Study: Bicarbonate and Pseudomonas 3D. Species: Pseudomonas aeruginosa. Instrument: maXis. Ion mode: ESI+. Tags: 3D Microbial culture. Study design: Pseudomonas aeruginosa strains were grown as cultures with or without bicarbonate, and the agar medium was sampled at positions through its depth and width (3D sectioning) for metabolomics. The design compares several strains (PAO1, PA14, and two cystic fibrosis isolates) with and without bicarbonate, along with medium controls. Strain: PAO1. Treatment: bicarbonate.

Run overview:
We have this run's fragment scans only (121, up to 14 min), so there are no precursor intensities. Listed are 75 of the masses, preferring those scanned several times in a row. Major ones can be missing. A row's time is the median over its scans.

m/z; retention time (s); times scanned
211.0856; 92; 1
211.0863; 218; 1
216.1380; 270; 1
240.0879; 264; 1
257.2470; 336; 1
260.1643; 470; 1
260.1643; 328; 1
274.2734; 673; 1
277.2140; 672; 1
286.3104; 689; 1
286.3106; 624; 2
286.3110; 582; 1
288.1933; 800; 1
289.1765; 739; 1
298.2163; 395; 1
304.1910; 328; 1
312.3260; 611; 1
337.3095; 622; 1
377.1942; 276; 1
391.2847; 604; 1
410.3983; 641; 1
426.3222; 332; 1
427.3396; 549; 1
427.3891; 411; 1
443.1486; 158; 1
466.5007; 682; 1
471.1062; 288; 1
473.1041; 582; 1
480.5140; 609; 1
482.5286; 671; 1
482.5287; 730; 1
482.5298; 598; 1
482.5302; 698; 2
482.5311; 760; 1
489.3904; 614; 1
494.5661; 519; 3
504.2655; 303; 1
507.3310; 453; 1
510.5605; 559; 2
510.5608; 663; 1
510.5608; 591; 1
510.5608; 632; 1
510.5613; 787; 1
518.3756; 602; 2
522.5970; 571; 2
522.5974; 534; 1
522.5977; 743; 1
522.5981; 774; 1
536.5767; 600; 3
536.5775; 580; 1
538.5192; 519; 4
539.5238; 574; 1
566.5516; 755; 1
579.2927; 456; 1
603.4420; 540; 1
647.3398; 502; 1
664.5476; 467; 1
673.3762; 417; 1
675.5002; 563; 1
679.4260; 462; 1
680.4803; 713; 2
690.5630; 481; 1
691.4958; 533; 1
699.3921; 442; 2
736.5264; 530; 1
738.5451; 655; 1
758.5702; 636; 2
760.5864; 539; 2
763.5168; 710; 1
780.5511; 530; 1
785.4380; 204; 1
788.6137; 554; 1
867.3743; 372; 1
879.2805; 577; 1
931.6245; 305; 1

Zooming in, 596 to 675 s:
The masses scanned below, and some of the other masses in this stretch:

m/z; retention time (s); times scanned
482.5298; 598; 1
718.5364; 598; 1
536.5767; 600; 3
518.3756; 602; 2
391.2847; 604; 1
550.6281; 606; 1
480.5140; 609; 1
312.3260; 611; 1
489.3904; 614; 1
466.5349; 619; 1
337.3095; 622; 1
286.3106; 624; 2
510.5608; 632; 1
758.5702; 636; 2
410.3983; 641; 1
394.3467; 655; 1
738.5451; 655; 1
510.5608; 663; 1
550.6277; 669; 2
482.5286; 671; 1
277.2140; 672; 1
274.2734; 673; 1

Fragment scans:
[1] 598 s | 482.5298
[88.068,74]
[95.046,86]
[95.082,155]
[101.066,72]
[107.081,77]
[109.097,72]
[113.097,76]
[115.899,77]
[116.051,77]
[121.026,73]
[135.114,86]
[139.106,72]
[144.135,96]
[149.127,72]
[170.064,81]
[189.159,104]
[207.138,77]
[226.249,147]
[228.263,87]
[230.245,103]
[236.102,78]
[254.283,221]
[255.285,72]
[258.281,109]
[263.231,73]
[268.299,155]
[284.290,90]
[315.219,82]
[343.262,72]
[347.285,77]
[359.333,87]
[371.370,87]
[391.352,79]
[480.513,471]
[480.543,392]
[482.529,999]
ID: The ion is C32H68NO+. This scan alone may not settle the call.

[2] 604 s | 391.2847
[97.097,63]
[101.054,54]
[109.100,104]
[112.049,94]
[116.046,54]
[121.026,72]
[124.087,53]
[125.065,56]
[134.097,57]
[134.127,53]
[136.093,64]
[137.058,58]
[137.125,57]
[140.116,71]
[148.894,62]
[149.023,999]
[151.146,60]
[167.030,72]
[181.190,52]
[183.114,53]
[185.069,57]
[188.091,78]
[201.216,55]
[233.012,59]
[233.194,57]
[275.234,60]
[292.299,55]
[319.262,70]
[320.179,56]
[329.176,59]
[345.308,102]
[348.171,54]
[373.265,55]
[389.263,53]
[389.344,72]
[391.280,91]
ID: Ion C24H39O4+, likely [M+H]+ of C24H38O4; structure open.
Possible structures for C24H38O4 [M+H]+ (probability): 2-O-octan-3-yl 1-O-octyl benzene-1,2-dicarboxylate, CCCCCCCCOC(=O)c1ccccc1C(=O)OC(CC)CCCCC: 0.05 | CCCCCCC(C)OC(=O)c1ccccc1C(=O)OC(C)CCCCCC: 0.04 | CCCCCCCCOC(=O)c1ccccc1C(=O)OC(C)CCCC(C)C: 0.04 | none of these: 0.87
Fragment ions: m/z 109.100 C8H13+ | m/z 149.023 C8H5O3+ | m/z 319.262 C21H35O2+ | m/z 391.280 C24H39O4+ precursor

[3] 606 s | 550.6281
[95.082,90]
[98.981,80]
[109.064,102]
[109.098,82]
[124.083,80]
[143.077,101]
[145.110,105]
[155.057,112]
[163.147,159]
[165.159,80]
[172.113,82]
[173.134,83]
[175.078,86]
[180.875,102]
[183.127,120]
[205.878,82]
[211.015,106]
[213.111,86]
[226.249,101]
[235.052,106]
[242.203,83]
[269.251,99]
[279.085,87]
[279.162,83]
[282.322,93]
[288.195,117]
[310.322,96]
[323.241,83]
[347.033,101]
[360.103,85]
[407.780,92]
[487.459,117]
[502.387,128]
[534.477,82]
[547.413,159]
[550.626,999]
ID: Tentative composition C38H80N+. Much of the strong signal is not assigned to this ion.

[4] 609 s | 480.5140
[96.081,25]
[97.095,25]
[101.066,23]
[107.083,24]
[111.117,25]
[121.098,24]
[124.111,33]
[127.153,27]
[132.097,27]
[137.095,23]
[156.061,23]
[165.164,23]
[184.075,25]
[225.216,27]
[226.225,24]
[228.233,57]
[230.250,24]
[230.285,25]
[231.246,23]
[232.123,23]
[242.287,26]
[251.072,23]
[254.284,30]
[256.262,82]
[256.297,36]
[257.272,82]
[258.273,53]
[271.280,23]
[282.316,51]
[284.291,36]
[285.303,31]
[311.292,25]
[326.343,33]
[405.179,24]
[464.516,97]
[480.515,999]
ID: Tentative composition C32H66NO+.

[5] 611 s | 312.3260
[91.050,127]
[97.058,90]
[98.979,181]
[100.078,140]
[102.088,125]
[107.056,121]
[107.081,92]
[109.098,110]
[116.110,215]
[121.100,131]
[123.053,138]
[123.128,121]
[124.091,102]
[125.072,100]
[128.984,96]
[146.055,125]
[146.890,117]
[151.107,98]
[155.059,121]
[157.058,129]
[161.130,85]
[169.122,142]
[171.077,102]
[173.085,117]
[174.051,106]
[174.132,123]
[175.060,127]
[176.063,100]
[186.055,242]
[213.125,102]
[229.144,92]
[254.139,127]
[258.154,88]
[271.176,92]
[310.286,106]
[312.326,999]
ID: Tentative composition C20H42NO+. This scan alone may not settle the call. Much of the strong signal is not assigned to this ion.

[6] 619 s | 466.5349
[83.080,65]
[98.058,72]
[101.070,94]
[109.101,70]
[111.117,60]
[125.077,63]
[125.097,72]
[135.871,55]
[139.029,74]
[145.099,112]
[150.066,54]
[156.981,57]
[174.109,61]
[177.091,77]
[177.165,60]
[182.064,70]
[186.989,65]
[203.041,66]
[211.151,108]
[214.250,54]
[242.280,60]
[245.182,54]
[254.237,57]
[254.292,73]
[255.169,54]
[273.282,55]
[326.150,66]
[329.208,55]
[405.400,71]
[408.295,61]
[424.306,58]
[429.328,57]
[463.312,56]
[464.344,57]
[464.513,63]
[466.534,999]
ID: Tentative composition C32H68N+.

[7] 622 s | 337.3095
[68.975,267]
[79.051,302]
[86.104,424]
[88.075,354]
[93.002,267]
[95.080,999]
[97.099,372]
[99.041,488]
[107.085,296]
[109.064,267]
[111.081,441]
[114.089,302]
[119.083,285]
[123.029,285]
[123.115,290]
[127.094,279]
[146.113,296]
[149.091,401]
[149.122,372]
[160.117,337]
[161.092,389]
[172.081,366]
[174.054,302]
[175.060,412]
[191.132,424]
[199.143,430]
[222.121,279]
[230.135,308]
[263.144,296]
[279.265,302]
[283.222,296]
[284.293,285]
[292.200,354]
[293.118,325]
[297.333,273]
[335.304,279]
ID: Tentative composition C22H41O2+. This scan alone may not settle the call. Much of the strong signal is not assigned to this ion.

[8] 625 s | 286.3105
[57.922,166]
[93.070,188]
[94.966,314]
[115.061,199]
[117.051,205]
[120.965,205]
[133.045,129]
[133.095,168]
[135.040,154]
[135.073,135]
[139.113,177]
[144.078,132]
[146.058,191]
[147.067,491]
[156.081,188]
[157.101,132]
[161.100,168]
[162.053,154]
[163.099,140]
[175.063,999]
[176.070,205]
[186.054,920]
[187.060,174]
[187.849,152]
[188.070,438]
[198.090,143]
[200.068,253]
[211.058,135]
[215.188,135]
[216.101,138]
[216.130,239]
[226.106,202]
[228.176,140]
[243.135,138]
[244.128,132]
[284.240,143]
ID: Tentative composition C18H40NO+. Much of the strong signal is not assigned to this ion.

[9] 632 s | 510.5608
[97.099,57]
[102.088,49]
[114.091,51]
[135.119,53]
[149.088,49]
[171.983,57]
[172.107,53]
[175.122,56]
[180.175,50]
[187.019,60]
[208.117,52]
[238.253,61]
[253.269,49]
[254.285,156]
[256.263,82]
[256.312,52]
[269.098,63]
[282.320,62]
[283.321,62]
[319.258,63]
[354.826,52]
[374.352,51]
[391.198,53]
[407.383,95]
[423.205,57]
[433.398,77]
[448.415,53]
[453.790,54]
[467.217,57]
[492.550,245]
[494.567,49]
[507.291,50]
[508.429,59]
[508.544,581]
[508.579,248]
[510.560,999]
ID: Tentative composition C34H72NO+.

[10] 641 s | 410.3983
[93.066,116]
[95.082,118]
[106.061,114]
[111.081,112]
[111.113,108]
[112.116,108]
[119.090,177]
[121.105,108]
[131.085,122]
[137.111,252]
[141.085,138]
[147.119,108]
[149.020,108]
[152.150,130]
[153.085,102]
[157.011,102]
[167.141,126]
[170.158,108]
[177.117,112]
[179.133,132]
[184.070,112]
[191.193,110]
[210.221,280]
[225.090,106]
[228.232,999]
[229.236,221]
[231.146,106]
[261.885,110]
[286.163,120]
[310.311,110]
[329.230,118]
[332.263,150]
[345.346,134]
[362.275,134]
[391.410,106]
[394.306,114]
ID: Tentative composition C26H52NO2+. Much of the strong signal is not assigned to this ion.

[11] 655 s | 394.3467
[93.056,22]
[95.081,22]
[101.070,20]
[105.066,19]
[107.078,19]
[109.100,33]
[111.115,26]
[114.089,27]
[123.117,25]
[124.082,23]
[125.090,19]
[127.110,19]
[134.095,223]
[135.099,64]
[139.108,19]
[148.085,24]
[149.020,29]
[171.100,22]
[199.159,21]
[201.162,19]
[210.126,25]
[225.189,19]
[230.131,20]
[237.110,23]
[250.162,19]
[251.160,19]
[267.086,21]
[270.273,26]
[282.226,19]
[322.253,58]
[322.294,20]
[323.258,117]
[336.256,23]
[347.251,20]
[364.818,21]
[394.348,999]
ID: Tentative composition C28H44N+.

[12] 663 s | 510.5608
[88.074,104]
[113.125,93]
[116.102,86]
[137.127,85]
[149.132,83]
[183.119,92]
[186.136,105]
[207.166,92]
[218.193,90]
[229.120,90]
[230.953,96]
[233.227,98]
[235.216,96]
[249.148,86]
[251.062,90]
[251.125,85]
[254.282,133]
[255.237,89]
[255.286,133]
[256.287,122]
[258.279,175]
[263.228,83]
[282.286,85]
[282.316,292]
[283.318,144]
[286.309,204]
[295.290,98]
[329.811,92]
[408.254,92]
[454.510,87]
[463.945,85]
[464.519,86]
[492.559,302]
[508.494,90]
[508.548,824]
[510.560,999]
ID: Tentative composition C34H72NO+.

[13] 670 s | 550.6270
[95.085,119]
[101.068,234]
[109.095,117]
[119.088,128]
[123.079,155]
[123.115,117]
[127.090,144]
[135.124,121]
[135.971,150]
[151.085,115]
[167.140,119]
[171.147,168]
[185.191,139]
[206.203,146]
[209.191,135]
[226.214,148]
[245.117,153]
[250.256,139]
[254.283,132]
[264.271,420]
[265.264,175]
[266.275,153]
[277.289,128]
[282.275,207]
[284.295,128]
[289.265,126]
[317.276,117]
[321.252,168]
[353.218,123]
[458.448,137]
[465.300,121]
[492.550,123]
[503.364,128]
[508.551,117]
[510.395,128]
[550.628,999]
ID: Tentative composition C38H80N+. This scan alone may not settle the call. Much of the strong signal is not assigned to this ion.

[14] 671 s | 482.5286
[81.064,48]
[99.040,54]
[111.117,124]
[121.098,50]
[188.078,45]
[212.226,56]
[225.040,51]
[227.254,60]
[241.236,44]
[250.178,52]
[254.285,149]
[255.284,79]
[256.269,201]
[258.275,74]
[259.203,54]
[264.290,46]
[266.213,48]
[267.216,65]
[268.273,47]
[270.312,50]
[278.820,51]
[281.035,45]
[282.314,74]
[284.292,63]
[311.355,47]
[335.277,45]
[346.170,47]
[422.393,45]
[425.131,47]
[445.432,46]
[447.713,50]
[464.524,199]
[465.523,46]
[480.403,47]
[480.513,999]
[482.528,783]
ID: The ion is C32H68NO+. This scan alone may not settle the call.

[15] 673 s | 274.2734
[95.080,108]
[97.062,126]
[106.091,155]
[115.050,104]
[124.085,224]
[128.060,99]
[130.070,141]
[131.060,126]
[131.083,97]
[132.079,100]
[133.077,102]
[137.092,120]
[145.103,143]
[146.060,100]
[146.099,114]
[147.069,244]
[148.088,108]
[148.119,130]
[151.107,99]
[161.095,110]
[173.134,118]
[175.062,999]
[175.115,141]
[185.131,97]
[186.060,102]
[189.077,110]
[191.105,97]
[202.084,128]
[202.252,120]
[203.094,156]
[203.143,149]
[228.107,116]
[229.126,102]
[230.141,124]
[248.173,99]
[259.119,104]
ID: Tentative composition C16H36NO2+. Much of the strong signal is not assigned to this ion.

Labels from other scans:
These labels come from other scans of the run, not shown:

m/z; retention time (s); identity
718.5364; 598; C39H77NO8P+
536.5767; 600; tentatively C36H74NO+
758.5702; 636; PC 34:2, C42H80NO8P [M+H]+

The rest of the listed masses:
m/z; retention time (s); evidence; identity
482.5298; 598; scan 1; probably C32H68NO+
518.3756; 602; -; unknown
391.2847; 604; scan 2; probably C24H38O4 [M+H]+
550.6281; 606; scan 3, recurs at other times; tentatively C38H80N+ (the spectrum may be mixed) (perhaps background, or a peak's tail)
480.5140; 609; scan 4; tentatively C32H66NO+
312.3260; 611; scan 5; tentatively C20H42NO+ (the spectrum may be mixed)
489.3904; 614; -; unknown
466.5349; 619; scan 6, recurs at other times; tentatively C32H68N+ (perhaps background, or a peak's tail)
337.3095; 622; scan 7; tentatively C22H41O2+ (the spectrum may be mixed)
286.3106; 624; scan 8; tentatively C18H40NO+ (the spectrum may be mixed)
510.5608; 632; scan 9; tentatively C34H72NO+
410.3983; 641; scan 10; tentatively C26H52NO2+ (the spectrum may be mixed)
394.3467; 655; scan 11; tentatively C28H44N+
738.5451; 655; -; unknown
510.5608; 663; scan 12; tentatively C34H72NO+
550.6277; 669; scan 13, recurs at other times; tentatively C38H80N+ (the spectrum may be mixed) (perhaps background, or a peak's tail)
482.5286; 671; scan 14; probably C32H68NO+
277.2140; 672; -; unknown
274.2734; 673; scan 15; tentatively C16H36NO2+ (the spectrum may be mixed)